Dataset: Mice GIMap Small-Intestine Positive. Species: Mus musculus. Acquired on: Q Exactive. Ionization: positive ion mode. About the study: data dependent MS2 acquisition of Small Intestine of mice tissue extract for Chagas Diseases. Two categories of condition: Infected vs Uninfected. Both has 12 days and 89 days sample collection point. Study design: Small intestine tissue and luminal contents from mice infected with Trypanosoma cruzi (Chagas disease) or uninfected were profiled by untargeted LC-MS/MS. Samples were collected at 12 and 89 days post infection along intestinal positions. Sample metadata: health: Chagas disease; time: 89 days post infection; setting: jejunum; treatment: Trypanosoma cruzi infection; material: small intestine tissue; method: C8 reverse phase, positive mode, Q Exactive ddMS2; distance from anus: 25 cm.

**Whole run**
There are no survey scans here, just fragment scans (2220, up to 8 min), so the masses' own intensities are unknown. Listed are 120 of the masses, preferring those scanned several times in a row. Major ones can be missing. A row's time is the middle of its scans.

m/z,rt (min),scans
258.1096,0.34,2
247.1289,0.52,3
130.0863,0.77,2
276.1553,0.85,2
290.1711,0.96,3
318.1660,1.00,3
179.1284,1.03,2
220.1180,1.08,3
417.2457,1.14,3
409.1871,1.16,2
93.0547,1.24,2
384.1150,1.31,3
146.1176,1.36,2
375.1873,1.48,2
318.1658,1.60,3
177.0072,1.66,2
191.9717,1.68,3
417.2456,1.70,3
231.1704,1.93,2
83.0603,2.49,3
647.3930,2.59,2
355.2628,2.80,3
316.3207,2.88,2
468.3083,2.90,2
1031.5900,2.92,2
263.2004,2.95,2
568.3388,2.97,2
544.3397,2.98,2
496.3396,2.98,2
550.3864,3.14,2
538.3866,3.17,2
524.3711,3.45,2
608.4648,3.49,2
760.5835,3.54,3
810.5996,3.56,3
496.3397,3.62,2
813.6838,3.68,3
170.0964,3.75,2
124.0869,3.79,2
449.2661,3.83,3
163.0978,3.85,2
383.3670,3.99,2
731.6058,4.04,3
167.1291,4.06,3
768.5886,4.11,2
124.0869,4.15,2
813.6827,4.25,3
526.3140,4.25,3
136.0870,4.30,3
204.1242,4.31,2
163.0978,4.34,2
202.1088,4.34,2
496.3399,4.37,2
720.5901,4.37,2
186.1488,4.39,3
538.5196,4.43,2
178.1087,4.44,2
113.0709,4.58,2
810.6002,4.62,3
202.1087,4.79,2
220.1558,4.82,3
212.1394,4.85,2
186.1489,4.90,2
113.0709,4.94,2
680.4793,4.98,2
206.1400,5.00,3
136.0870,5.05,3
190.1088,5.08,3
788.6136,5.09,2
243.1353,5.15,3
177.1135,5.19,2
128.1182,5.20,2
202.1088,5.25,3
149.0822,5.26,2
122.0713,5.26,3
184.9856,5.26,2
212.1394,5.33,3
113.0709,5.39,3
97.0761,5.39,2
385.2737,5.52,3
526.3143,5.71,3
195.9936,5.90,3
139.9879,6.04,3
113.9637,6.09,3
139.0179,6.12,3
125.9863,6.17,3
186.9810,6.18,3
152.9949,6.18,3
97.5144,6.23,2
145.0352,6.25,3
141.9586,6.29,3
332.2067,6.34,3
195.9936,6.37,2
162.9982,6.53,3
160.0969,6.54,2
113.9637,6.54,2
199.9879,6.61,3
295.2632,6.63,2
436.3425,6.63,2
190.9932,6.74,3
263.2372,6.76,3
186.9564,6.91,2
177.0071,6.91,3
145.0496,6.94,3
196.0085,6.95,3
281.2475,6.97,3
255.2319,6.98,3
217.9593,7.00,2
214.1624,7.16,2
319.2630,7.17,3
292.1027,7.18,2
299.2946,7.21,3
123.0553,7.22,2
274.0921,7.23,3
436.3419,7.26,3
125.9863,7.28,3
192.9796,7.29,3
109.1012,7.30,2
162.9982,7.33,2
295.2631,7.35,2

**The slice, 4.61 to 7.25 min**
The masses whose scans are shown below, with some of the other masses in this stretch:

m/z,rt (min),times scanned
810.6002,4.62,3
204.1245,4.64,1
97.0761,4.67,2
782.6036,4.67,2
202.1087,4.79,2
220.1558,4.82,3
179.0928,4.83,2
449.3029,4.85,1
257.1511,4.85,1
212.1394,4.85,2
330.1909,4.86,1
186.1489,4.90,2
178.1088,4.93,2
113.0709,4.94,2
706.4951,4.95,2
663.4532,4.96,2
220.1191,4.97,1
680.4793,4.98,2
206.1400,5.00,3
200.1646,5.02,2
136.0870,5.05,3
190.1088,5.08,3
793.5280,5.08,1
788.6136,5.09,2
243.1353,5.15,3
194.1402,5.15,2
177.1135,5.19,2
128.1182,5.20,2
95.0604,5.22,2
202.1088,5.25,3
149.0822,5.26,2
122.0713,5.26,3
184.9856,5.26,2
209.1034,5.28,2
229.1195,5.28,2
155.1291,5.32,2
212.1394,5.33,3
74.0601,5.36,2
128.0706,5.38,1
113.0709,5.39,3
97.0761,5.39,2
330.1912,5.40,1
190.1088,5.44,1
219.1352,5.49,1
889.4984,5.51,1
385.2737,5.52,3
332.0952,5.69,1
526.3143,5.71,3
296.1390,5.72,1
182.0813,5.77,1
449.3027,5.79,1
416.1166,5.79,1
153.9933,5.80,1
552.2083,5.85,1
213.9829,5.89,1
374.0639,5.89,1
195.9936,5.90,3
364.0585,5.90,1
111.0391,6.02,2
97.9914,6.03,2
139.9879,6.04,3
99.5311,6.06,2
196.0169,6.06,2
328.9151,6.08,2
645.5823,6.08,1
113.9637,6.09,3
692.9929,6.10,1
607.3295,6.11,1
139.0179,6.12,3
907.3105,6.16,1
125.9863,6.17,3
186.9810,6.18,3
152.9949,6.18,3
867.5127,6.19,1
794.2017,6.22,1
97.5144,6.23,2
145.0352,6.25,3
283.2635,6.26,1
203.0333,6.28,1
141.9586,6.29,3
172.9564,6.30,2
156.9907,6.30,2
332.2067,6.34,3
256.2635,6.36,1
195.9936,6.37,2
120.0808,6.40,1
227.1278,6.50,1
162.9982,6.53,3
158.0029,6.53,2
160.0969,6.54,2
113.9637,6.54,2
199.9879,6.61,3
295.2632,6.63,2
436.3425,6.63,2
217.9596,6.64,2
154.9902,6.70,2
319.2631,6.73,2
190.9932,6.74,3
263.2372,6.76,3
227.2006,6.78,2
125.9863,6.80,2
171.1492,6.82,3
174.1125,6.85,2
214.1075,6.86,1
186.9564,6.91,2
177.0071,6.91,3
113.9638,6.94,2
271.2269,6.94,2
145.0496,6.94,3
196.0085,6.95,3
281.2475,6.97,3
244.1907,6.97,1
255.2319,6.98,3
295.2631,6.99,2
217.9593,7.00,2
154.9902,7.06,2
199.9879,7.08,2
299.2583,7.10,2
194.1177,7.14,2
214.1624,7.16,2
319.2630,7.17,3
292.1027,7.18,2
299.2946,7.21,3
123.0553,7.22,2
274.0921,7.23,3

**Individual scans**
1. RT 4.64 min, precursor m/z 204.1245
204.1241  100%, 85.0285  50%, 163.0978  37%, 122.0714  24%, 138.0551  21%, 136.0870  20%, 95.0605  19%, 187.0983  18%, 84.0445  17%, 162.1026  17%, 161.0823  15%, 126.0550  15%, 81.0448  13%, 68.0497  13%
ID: Ion formula probably C10H14N5+. Confidence 0.80.
Assigned peaks:
- 68.0497 C4H6N+
- 81.0448 C4H5N2+
- 95.0605 C5H7N2+
- 122.0714 C6H8N3+ (loss of C4H6N2)
- 136.0870 C7H10N3+ (loss of C3H4N2)
- 161.0823 C8H9N4+ (loss of C2H5N)
- 162.1026 C9H12N3+ (loss of CH2N2)
- 163.0978 C8H11N4+ (loss of C2H3N)
- 187.0983 C10H11N4+ (loss of NH3)
- 204.1241 C10H14N5+ precursor

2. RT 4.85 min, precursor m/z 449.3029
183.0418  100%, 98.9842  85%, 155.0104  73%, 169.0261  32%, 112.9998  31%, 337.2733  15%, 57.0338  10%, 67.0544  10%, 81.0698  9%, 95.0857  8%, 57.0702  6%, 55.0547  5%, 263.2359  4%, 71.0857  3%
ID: Ion formula probably C23H46O6P+. This scan alone may not settle the call. Confidence 0.73.
Assigned peaks:
- 55.0547 C4H7+
- 57.0338 C3H5O+
- 57.0702 C4H9+
- 67.0544 C5H7+
- 81.0698 C6H9+
- 95.0857 C7H11+
- 98.9842 H4O4P+
- 112.9998 CH6O4P+
- 155.0104 C3H8O5P+
- 169.0261 C4H10O5P+
- 183.0418 C5H12O5P+
- 337.2733 C21H37O3+

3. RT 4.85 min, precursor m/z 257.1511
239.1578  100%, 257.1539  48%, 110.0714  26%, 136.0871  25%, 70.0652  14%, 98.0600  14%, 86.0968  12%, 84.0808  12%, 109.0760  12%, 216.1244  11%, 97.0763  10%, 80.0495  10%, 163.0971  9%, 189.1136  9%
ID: Ion formula probably C13H17N6+. This ion alone may not settle the call. Confidence 0.81.
Assigned peaks:
- 70.0652 C4H8N+
- 80.0495 C5H6N+
- 84.0808 C5H10N+
- 86.0968 C5H12N+
- 97.0763 C5H9N2+
- 109.0760 C6H9N2+
- 110.0714 C5H8N3+
- 136.0871 C7H10N3+
- 163.0971 C8H11N4+ (loss of C5H6N2)
- 189.1136 C10H13N4+ (loss of C3H4N2)
- 216.1244 C11H14N5+ (loss of C2H3N)
- 257.1539 C13H17N6+ precursor

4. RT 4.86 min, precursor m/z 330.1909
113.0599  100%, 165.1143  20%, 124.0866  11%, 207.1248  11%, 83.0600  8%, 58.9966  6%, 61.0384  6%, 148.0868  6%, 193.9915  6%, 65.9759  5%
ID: Fragments with one fitting formula: 148.0868 C8H10N3+, 124.0866 C6H10N3+, 113.0599 C6H9O2+, 83.0600 C4H7N2+. Ranked ion formulas (unconfirmed): C16H28NO6+, score 0.41.

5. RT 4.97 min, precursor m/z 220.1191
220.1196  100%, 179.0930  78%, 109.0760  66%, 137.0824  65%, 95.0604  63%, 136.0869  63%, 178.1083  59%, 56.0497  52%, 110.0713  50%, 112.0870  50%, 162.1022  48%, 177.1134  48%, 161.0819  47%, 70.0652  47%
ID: Ion formula probably C10H14N5O+. This scan alone may not settle the call. Confidence 0.86.
Assigned peaks:
- 56.0497 C3H6N+
- 70.0652 C4H8N+
- 95.0604 C5H7N2+
- 109.0760 C6H9N2+
- 110.0713 C5H8N3+
- 112.0870 C5H10N3+
- 136.0869 C7H10N3+ (loss of C3H4N2O)
- 137.0824 C6H9N4+ (loss of C4H5NO)
- 161.0819 C8H9N4+ (loss of C2H5NO)
- 162.1022 C9H12N3+ (loss of CH2N2O)
- 178.1083 C8H12N5+ (loss of C2H2O)
- 179.0930 C8H11N4O+ (loss of C2H3N)
- 220.1196 C10H14N5O+ precursor

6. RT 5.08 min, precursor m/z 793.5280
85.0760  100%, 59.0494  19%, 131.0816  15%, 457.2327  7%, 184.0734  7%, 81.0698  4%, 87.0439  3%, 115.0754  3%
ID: Fragments with one fitting formula: 131.0816 C5H11N2O2+, 85.0760 C4H9N2+, 59.0494 C3H7O+.

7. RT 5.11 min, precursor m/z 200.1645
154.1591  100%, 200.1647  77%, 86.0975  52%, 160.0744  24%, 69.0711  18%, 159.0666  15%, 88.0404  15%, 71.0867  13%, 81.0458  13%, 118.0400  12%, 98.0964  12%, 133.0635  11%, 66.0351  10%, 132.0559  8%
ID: Ion formula probably C11H22NO2+. This spectrum alone may not be enough to confirm it.

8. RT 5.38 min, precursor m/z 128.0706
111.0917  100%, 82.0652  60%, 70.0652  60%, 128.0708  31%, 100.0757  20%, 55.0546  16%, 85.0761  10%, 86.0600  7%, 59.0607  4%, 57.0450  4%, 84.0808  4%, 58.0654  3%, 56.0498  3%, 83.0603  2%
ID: The ion is C6H10NO2+. Confidence 1.00. Likely class: Carboxylic acids and derivatives.
Assigned peaks:
- 55.0546 C4H7+ (loss of C2H3NO2)
- 70.0652 C4H8N+ (loss of C2H2O2)
- 82.0652 C5H8N+ (loss of CH2O2)
- 86.0600 C4H8NO+ (loss of C2H2O)
- 100.0757 C5H10NO+ (loss of CO)
- 128.0708 C6H10NO2+ precursor
Possible structures (probability):
- 0.11 N-Isobutyrylglycine, CC(C)C(=O)NCC(=O)O as [M+H-H2O]+
- 0.04 N-butyrylglycine, CCCC(=O)NCC(=O)O as [M+H-H2O]+
- 0.03 Baikiain, O=C(O)C1CC=CCN1 as [M+H]+
- 0.82 none of these

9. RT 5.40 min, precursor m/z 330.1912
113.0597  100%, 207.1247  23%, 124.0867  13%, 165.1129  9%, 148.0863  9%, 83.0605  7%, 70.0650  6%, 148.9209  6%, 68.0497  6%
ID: Fragments with one fitting formula: 124.0867 C6H10N3+, 113.0597 C6H9O2+, 83.0605 C4H7N2+, 70.0650 C4H8N+, 68.0497 C4H6N+. Ranked ion formulas (unconfirmed): C16H28NO6+, score 0.49.

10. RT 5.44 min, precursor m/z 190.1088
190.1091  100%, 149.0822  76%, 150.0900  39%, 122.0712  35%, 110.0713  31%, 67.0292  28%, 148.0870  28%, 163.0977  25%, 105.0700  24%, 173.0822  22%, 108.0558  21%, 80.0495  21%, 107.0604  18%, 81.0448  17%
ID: The ion is C9H12N5+. This scan alone may not settle the call. Confidence 0.97.
Assigned peaks:
- 67.0292 C3H3N2+
- 80.0495 C5H6N+
- 81.0448 C4H5N2+
- 107.0604 C6H7N2+ (loss of C3H5N3)
- 108.0558 C5H6N3+ (loss of C4H6N2)
- 110.0713 C5H8N3+ (loss of C4H4N2)
- 122.0712 C6H8N3+ (loss of C3H4N2)
- 148.0870 C8H10N3+ (loss of CH2N2)
- 149.0822 C7H9N4+ (loss of C2H3N)
- 150.0900 C7H10N4+•
- 163.0977 C8H11N4+ (loss of HCN)
- 173.0822 C9H9N4+ (loss of NH3)
- 190.1091 C9H12N5+ precursor

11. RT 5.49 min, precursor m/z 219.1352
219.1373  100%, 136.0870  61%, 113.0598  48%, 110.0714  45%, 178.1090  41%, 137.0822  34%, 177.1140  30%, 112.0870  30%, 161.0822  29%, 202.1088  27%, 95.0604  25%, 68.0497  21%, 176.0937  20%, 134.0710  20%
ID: The ion at 110.0714 would be the monomer if this is a proton-bound dimer. Precursor loses NH3 to 202.1088. Fragments with one fitting formula: 161.0822 C8H9N4+, 137.0822 C6H9N4+, 136.0870 C7H10N3+, 134.0710 C7H8N3+, 113.0598 C6H9O2+, 112.0870 C5H10N3+, 110.0714 C5H8N3+, 68.0497 C4H6N+. Commonly read as 110.0714 (histidine immonium), though other structures fit.

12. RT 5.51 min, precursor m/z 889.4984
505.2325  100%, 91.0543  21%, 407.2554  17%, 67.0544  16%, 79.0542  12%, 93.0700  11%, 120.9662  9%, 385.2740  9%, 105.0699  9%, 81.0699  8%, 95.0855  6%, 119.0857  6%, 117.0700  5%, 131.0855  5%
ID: Ion formula probably C50H75NaO10P+.
Assigned peaks:
- 67.0544 C5H7+
- 79.0542 C6H7+
- 81.0699 C6H9+
- 91.0543 C7H7+
- 93.0700 C7H9+
- 95.0855 C7H11+
- 105.0699 C8H9+
- 117.0700 C9H9+
- 119.0857 C9H11+
- 131.0855 C10H11+
- 385.2740 C25H37O3+
- 505.2325 C25H39NaO7P+

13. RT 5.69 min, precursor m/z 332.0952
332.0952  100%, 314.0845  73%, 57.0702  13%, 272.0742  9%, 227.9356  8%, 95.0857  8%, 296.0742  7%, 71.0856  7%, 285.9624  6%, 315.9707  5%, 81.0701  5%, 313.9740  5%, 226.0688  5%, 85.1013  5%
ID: Tentatively CC(=O)NC1CC(O)(C(=O)O)OC(C(O)C(O)CO)C1O or a related isomer (C11H19NO9, [M+Na]+). Confidence 0.52. Likely class: Organooxygen compounds.
Assigned peaks:
- 57.0702 C4H9+
- 71.0856 C5H11+
- 81.0701 C6H9+
- 85.1013 C6H13+
- 95.0857 C7H11+
- 226.0688 C8H13NNaO5+
- 272.0742 C9H15NNaO7+ (loss of C2H4O2)
- 314.0845 C11H17NNaO8+ (loss of H2O)
- 332.0952 C11H19NNaO9+ precursor

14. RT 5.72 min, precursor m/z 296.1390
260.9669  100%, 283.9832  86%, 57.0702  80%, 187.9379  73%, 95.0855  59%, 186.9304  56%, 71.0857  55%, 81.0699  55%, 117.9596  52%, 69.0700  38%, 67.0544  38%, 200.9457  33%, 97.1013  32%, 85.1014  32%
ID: Fragments with one fitting formula: 97.1013 C7H13+, 95.0855 C7H11+, 85.1014 C6H13+, 81.0699 C6H9+, 71.0857 C5H11+, 69.0700 C5H9+, 67.0544 C5H7+, 57.0702 C4H9+.

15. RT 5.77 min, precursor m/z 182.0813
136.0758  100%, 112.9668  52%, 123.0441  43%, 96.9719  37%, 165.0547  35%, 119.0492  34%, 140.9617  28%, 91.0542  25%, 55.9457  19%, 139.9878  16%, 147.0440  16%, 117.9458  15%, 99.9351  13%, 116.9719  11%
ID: [M+H]+ of C9H11NO3, probably Tyrosine, NC(Cc1ccc(O)cc1)C(=O)O. Confidence 0.79.
Assigned peaks:
- 91.0542 C7H7+ benzyl/tropylium
- 119.0492 C8H7O+ (loss of CH5NO2)
- 123.0441 C7H7O2+ (loss of C2H5NO)
- 136.0758 C8H10NO+ tyrosine immonium
- 147.0440 C9H7O2+ (loss of H2O + NH3)
- 165.0547 C9H9O3+ (loss of NH3)
Possible structures for C9H11NO3 [M+H]+ (probability):
- 0.79 Tyrosine, NC(Cc1ccc(O)cc1)C(=O)O
- 0.21 none of these

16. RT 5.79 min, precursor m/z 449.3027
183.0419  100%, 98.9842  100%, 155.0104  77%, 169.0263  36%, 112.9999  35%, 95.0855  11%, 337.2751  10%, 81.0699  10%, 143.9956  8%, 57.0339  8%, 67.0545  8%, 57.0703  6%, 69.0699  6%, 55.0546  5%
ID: Ion formula probably C23H46O6P+. This scan alone may not settle the call. Confidence 0.73.
Assigned peaks:
- 55.0546 C4H7+
- 57.0339 C3H5O+
- 57.0703 C4H9+
- 67.0545 C5H7+
- 69.0699 C5H9+
- 81.0699 C6H9+
- 95.0855 C7H11+
- 98.9842 H4O4P+
- 112.9999 CH6O4P+
- 155.0104 C3H8O5P+
- 169.0263 C4H10O5P+
- 183.0419 C5H12O5P+

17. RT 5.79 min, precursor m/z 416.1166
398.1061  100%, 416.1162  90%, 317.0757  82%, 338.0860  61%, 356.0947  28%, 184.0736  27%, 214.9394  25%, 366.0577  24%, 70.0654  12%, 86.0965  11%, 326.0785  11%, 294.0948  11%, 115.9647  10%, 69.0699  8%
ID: Likely formula C15H23NO11 ([M+Na]+, ion C15H23NNaO11+). This ion alone may not settle the call. Confidence 0.89.
Assigned peaks:
- 69.0699 C5H9+
- 70.0654 C4H8N+
- 86.0965 C5H12N+
- 294.0948 C12H17NNaO6+
- 338.0860 C15H16NO8+
- 356.0947 C13H19NNaO9+ (loss of C2H4O2)
- 398.1061 C15H21NNaO10+ (loss of H2O)
- 416.1162 C15H23NNaO11+ precursor

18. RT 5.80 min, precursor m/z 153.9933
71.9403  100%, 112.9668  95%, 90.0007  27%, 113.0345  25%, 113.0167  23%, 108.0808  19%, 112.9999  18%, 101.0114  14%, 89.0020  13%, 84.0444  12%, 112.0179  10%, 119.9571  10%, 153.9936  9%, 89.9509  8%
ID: Reads as iron adduct ion (FeC3H6N4+). This scan alone may not settle the call. Confidence 0.86.

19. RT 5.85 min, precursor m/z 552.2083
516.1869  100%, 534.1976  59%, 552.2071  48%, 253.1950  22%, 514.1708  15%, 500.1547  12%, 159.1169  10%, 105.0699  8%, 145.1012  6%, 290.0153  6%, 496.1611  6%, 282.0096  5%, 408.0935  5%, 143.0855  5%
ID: Precursor loses H2O to 534.1976, 2 H2O to 516.1869. Ranked ion formulas (unconfirmed): C26H34NO12+, score 0.73; C27H38NO7S2+, score 0.27. Under C26H34NO12+: peaks explained: 534.1976 C26H32NO11+, 516.1869 C26H30NO10+, 500.1547 C25H26NO10+, 408.0935 C18H18NO10+, 290.0153 C9H8NO10+, 282.0096 C7H8NO11+, 253.1950 C19H25+, 159.1169 C12H15+, 145.1012 C11H13+, 143.0855 C11H11+, 105.0699 C8H9+.

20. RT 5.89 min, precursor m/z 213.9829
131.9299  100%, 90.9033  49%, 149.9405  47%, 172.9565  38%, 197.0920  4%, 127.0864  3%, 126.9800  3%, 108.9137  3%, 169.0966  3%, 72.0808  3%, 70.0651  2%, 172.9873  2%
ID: Reads as inorganic or metal-containing ion. Confidence 0.80.

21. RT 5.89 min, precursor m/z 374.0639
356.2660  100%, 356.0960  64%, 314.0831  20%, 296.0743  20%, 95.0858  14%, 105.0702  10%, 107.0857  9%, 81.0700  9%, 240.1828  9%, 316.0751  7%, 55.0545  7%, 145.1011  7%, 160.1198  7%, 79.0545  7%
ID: Fragments with one fitting formula: 145.1011 C11H13+, 107.0857 C8H11+, 105.0702 C8H9+, 95.0858 C7H11+, 81.0700 C6H9+, 79.0545 C6H7+, 55.0545 C4H7+.

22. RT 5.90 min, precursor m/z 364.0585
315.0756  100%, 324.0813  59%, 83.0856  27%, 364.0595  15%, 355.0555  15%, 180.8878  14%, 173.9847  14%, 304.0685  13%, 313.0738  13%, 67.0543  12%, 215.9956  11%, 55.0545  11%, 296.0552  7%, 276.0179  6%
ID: Fragments with one fitting formula: 83.0856 C6H11+, 67.0543 C5H7+, 55.0545 C4H7+.

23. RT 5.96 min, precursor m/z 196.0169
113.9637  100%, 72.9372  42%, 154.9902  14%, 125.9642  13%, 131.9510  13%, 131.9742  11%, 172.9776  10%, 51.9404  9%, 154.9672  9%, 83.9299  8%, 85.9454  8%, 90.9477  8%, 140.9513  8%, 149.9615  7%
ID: Reads as inorganic or metal-containing ion. Confidence 0.80.

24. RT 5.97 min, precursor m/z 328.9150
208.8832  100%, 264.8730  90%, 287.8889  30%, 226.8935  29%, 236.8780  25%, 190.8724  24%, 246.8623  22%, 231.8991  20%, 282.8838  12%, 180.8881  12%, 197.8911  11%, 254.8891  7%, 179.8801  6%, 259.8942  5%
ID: Reads as inorganic or metal-containing ion. Confidence 0.80.

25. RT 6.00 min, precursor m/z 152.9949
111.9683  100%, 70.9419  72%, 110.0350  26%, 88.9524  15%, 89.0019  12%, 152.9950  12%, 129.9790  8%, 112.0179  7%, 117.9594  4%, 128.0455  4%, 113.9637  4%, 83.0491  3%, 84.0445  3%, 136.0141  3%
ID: Reads as inorganic or metal-containing ion. This scan alone may not settle the call. Confidence 0.78.

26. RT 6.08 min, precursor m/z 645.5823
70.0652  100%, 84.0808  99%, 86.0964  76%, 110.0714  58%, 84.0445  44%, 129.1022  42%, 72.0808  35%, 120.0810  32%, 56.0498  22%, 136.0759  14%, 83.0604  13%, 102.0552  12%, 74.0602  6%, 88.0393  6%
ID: Fragments with one fitting formula: 136.0759 C8H10NO+, 129.1022 C6H13N2O+, 120.0810 C8H10N+, 110.0714 C5H8N3+, 102.0552 C4H8NO2+, 88.0393 C3H6NO2+, 86.0964 C5H12N+, 84.0808 C5H10N+, 84.0445 C4H6NO+, 83.0604 C4H7N2+, 74.0602 C3H8NO+, 72.0808 C4H10N+, 70.0652 C4H8N+, 56.0498 C3H6N+. Commonly read as 120.0810 (phenylalanine immonium), 110.0714 (histidine immonium), 86.0964 (leucine or isoleucine immonium), though other structures fit.

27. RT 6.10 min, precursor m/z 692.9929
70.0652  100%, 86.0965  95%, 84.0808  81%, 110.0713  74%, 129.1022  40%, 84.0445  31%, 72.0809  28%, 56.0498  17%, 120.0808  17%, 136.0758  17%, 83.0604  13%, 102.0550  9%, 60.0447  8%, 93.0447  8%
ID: Fragments with one fitting formula: 136.0758 C8H10NO+, 129.1022 C6H13N2O+, 120.0808 C8H10N+, 110.0713 C5H8N3+, 102.0550 C4H8NO2+, 93.0447 C5H5N2+, 86.0965 C5H12N+, 84.0808 C5H10N+, 84.0445 C4H6NO+, 83.0604 C4H7N2+, 72.0809 C4H10N+, 70.0652 C4H8N+, 60.0447 C2H6NO+, 56.0498 C3H6N+. Commonly read as 136.0758 (tyrosine immonium), 120.0808 (phenylalanine immonium), 110.0713 (histidine immonium), though other structures fit.

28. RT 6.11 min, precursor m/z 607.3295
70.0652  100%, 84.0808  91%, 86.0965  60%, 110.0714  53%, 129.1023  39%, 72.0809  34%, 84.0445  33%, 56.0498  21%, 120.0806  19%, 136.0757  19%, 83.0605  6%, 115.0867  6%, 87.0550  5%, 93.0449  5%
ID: Fragments with one fitting formula: 136.0757 C8H10NO+, 129.1023 C6H13N2O+, 120.0806 C8H10N+, 115.0867 C5H11N2O+, 110.0714 C5H8N3+, 87.0550 C3H7N2O+, 86.0965 C5H12N+, 84.0808 C5H10N+, 84.0445 C4H6NO+, 83.0605 C4H7N2+, 72.0809 C4H10N+, 70.0652 C4H8N+, 56.0498 C3H6N+. Commonly read as 136.0757 (tyrosine immonium), 120.0806 (phenylalanine immonium), 110.0714 (histidine immonium), though other structures fit. Ranked ion formulas (unconfirmed): C25H47N6O11+, score 0.15.

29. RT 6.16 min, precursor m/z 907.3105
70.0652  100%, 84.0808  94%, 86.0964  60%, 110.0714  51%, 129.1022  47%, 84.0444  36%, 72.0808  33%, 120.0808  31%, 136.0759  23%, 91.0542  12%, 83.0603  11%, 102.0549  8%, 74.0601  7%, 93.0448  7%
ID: Fragments with one fitting formula: 136.0759 C8H10NO+, 129.1022 C6H13N2O+, 120.0808 C8H10N+, 110.0714 C5H8N3+, 102.0549 C4H8NO2+, 93.0448 C5H5N2+, 91.0542 C7H7+, 86.0964 C5H12N+, 84.0808 C5H10N+, 84.0444 C4H6NO+, 83.0603 C4H7N2+, 74.0601 C3H8NO+, 72.0808 C4H10N+, 70.0652 C4H8N+. Commonly read as 136.0759 (tyrosine immonium), 120.0808 (phenylalanine immonium), 110.0714 (histidine immonium), though other structures fit.

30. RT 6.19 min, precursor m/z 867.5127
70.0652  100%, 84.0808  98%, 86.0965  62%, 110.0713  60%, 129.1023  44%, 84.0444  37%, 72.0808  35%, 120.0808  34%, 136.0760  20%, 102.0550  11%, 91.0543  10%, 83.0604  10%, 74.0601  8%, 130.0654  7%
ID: Fragments with one fitting formula: 136.0760 C8H10NO+, 130.0654 C9H8N+, 129.1023 C6H13N2O+, 120.0808 C8H10N+, 110.0713 C5H8N3+, 102.0550 C4H8NO2+, 91.0543 C7H7+, 86.0965 C5H12N+, 84.0808 C5H10N+, 84.0444 C4H6NO+, 83.0604 C4H7N2+, 74.0601 C3H8NO+, 72.0808 C4H10N+, 70.0652 C4H8N+. Commonly read as 136.0760 (tyrosine immonium), 120.0808 (phenylalanine immonium), 110.0713 (histidine immonium), though other structures fit.

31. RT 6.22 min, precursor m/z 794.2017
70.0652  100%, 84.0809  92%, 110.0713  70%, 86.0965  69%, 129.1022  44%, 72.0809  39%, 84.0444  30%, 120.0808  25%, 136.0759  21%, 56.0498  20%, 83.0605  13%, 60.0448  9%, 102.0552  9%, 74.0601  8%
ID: Fragments with one fitting formula: 136.0759 C8H10NO+, 129.1022 C6H13N2O+, 120.0808 C8H10N+, 110.0713 C5H8N3+, 102.0552 C4H8NO2+, 86.0965 C5H12N+, 84.0809 C5H10N+, 84.0444 C4H6NO+, 83.0605 C4H7N2+, 74.0601 C3H8NO+, 72.0809 C4H10N+, 70.0652 C4H8N+, 60.0448 C2H6NO+, 56.0498 C3H6N+. Commonly read as 136.0759 (tyrosine immonium), 120.0808 (phenylalanine immonium), 110.0713 (histidine immonium), though other structures fit.

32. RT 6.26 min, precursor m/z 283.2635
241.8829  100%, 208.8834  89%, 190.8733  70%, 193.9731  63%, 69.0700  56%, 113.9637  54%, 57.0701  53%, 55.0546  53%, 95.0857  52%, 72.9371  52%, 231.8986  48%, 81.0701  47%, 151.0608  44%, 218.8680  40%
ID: Fragments with one fitting formula: 95.0857 C7H11+, 81.0701 C6H9+, 69.0700 C5H9+, 57.0701 C4H9+, 55.0546 C4H7+.

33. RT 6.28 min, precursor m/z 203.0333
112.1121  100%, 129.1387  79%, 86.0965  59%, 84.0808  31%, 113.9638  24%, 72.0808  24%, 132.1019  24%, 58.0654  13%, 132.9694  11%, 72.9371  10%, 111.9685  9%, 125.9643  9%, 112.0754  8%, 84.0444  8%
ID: Fragments with one fitting formula: 84.0444 C4H6NO+, 58.0654 C3H8N+.

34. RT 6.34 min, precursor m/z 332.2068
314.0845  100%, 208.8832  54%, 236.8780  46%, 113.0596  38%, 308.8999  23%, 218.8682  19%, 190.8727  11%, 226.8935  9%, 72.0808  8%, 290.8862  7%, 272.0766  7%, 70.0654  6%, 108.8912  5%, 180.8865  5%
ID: Fragments with one fitting formula: 113.0596 C6H9O2+, 72.0808 C4H10N+, 70.0654 C4H8N+.

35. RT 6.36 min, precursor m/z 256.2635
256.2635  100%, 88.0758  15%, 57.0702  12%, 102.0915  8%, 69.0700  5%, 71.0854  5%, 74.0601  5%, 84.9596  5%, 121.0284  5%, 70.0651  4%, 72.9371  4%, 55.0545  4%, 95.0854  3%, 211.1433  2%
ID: Tentatively Palmitamide, CCCCCCCCCCCCCCCC(N)=O or a related isomer (C16H33NO, [M+H]+). Confidence 0.69. Likely class: Fatty Acyls.
Assigned peaks:
- 55.0545 C4H7+
- 57.0702 C4H9+
- 69.0700 C5H9+
- 70.0651 C4H8N+
- 71.0854 C5H11+
- 74.0601 C3H8NO+
- 88.0758 C4H10NO+
- 95.0854 C7H11+
- 102.0915 C5H12NO+
- 256.2635 C16H34NO+ precursor
Possible structures for C16H33NO [M+H]+ (probability):
- 0.36 Palmitamide, CCCCCCCCCCCCCCCC(N)=O
- 0.64 none of these

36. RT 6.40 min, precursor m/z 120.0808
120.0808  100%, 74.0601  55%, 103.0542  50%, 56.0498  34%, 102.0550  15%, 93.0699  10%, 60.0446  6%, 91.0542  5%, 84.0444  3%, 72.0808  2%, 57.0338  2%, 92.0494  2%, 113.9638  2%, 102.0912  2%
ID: The ion is C8H10N+. Confidence 1.00.
Assigned peaks:
- 56.0498 C3H6N+ (loss of C5H4)
- 91.0542 C7H7+ (loss of CH3N)
- 93.0699 C7H9+ (loss of HCN)
- 103.0542 C8H7+ (loss of NH3)
- 120.0808 C8H10N+ precursor

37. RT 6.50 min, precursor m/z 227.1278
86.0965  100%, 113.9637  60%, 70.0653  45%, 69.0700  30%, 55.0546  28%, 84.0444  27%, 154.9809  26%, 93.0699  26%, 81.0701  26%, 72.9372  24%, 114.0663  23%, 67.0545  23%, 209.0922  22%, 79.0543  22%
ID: Precursor loses C6H10O4 to 81.0701. Fragments with one fitting formula: 93.0699 C7H9+, 86.0965 C5H12N+, 81.0701 C6H9+, 79.0543 C6H7+, 70.0653 C4H8N+, 69.0700 C5H9+, 67.0545 C5H7+, 55.0546 C4H7+. Commonly read as 86.0965 (leucine or isoleucine immonium), 70.0653 (proline immonium), though other structures fit.

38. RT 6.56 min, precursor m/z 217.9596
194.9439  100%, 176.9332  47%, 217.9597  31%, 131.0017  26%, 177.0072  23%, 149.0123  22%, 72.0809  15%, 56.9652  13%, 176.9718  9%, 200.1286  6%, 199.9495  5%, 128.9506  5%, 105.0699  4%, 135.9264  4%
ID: Reads as salt cluster ion (C4H7NO3NaK2+). Confidence 0.97.

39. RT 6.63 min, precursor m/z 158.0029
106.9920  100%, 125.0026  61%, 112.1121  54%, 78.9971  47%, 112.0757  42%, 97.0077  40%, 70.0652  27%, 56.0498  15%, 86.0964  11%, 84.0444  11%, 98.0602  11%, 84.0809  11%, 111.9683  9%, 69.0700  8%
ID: Unknown.

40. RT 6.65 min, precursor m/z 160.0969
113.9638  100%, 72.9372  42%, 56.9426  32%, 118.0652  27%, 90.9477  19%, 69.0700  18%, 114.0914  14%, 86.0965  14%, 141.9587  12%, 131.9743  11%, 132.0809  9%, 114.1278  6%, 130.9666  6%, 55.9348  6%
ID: Likely formula C7H13NO3 ([M+H]+, ion C7H14NO3+). Much of the strong signal is not assigned to this ion.

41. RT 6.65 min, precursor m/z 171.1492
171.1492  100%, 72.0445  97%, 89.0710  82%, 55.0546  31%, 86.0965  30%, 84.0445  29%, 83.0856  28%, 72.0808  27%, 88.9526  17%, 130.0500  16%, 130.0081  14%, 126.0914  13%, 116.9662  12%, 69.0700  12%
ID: Likely formula C9H18N2O ([M+H]+, ion C9H19N2O+). Confidence 0.87.
Assigned peaks:
- 55.0546 C4H7+
- 69.0700 C5H9+
- 72.0445 C3H6NO+ (loss of C6H13N)
- 72.0808 C4H10N+ (loss of C5H9NO)
- 83.0856 C6H11+ (loss of C3H8N2O)
- 84.0445 C4H6NO+ (loss of C5H13N)
- 86.0965 C5H12N+ (loss of C4H7NO)
- 89.0710 C3H9N2O+ (loss of C6H10)
- 126.0914 C7H12NO+ (loss of C2H7N)
- 171.1492 C9H19N2O+ precursor
Possible structures for C9H18N2O [M+H]+ (probability):
- 0.17 3-Cyclohexyl-1,1-dimethylurea, CN(C)C(=O)NC1CCCCC1
- 0.83 none of these

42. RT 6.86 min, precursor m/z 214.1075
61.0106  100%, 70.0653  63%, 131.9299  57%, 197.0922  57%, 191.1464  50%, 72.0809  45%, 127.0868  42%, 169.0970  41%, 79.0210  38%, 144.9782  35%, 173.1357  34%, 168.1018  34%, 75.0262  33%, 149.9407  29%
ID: Ion formula probably C10H16NO4+. This scan alone may not settle the call. Much of the strong signal is not assigned to this ion.

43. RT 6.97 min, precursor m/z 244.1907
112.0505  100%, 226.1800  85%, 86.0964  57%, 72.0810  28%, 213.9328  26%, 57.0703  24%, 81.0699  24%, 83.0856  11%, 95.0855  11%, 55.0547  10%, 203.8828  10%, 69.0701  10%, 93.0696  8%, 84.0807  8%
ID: Likely formula C13H25NO3 ([M+H]+, ion C13H26NO3+). Confidence 0.80.
Assigned peaks:
- 55.0547 C4H7+
- 57.0703 C4H9+
- 69.0701 C5H9+
- 72.0810 C4H10N+
- 81.0699 C6H9+
- 83.0856 C6H11+
- 84.0807 C5H10N+
- 86.0964 C5H12N+
- 93.0696 C7H9+
- 95.0855 C7H11+
- 226.1800 C13H24NO2+ (loss of H2O)

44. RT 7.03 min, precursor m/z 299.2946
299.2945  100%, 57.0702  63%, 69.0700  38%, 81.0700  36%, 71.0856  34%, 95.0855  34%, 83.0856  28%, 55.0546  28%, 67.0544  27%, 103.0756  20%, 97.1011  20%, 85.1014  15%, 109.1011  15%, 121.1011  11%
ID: Fragments with one fitting formula: 103.0756 C5H11O2+, 97.1011 C7H13+, 95.0855 C7H11+, 85.1014 C6H13+, 83.0856 C6H11+, 81.0700 C6H9+, 71.0856 C5H11+, 69.0700 C5H9+, 67.0544 C5H7+, 57.0702 C4H9+, 55.0546 C4H7+.

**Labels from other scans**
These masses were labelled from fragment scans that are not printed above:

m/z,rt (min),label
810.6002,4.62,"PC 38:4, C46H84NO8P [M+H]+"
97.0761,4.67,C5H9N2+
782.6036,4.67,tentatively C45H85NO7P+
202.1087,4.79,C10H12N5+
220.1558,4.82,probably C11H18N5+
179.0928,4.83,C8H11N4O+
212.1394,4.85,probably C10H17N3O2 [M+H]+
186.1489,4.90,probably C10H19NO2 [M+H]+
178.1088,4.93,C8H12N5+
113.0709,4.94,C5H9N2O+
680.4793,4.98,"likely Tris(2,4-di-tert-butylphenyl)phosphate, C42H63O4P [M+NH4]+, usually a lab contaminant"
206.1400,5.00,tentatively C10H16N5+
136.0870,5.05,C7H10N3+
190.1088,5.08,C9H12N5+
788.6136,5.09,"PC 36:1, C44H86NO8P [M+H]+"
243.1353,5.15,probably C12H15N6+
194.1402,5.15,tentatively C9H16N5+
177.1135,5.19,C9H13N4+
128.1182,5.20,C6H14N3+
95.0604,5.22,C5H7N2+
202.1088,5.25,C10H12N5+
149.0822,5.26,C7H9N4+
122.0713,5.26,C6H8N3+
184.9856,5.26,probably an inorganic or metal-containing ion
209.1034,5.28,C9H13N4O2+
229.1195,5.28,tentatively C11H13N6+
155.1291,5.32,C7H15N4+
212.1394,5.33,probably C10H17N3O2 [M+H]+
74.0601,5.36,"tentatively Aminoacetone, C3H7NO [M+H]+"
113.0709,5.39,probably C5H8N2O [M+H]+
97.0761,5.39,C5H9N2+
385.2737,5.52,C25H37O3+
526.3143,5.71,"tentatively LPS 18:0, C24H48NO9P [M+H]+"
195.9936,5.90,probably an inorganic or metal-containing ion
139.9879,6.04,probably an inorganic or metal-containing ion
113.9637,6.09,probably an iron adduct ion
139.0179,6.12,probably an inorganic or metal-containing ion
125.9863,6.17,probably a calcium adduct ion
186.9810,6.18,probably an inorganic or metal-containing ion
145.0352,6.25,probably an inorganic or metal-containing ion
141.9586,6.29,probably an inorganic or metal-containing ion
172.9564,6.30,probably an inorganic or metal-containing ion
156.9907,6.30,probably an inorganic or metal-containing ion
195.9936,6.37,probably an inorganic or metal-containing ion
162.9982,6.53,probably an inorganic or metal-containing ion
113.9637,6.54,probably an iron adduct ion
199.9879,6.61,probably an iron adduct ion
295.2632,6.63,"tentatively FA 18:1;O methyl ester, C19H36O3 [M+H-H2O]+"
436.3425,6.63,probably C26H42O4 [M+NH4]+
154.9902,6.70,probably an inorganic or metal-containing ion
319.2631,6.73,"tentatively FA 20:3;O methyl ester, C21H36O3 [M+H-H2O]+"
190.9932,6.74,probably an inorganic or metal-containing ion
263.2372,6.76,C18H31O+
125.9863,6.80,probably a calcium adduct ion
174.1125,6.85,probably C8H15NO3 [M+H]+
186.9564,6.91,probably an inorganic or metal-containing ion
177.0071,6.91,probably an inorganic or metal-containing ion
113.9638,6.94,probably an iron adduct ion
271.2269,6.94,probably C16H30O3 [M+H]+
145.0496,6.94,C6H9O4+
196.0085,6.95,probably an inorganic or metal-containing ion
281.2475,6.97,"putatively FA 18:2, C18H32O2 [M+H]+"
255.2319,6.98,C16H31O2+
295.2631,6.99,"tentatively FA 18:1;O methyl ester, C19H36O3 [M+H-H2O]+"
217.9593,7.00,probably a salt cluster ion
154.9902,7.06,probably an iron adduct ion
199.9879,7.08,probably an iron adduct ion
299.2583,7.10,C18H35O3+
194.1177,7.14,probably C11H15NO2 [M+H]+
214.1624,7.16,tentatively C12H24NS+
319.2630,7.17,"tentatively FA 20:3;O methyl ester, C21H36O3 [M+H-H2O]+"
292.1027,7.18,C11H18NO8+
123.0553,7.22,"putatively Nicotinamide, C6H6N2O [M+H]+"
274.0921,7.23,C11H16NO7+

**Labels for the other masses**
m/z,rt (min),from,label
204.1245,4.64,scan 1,tentatively C10H14N5+
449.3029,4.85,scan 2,tentatively C23H46O6P+
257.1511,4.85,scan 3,tentatively C13H17N6+
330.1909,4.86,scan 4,no label
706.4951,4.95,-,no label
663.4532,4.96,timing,"probably [M+H]+ of the molecule that gives 680.4793 (likely Tris(2,4-di-tert-butylphenyl)phosphate), usually a lab contaminant"
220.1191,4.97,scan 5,tentatively C10H14N5O+
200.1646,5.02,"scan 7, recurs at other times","tentatively C11H22NO2+ (perhaps background, or a peak's tail)"
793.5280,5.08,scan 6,no label
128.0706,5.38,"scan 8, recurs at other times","C6H10NO2+ (perhaps background, or a peak's tail)"
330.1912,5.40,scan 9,no label
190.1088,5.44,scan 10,probably C9H12N5+
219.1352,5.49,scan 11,no label
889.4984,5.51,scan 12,tentatively C50H75NaO10P+
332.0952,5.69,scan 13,"tentatively CC(=O)NC1CC(O)(C(=O)O)OC(C(O)C(O)CO)C1O or an isomer, C11H19NO9 [M+Na]+"
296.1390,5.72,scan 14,no label
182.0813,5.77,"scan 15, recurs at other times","likely Tyrosine, C9H11NO3 [M+H]+ (perhaps background, or a peak's tail)"
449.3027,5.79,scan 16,tentatively C23H46O6P+
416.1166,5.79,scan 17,probably C15H23NO11 [M+Na]+
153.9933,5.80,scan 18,probably an iron adduct ion
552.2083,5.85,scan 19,no label
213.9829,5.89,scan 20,probably an inorganic or metal-containing ion
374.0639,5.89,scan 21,no label
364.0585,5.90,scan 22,no label
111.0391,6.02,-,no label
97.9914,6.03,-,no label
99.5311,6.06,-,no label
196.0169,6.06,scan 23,probably an inorganic or metal-containing ion
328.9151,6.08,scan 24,probably an inorganic or metal-containing ion
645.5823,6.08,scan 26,no label
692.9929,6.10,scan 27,no label
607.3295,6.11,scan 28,no label
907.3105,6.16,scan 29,no label
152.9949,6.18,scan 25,probably an inorganic or metal-containing ion
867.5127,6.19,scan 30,no label
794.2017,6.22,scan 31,no label
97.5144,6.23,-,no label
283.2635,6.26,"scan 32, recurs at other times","no label (perhaps background, or a peak's tail)"
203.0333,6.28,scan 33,no label
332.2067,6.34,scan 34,no label
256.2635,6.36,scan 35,"tentatively Palmitamide or an isomer, C16H33NO [M+H]+, usually a lab contaminant"
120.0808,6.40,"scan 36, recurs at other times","C8H10N+ (perhaps background, or a peak's tail)"
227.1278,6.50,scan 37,no label
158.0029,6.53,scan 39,no label
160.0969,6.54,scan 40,probably C7H13NO3 [M+H]+ (the spectrum may be mixed)
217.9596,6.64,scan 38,probably a salt cluster ion
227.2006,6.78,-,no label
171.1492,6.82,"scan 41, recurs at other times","probably C9H18N2O [M+H]+ (perhaps background, or a peak's tail)"
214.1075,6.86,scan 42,tentatively C10H16NO4+ (the spectrum may be mixed)
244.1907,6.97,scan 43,probably C13H25NO3 [M+H]+
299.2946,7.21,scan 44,no label

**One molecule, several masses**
- At 4.98 min, 2 masses probably come from one molecule, likely Tris(2,4-di-tert-butylphenyl)phosphate (C42H63O4P), usually a lab contaminant: 680.4793 [M+NH4]+ and 663.4532 [M+H]+.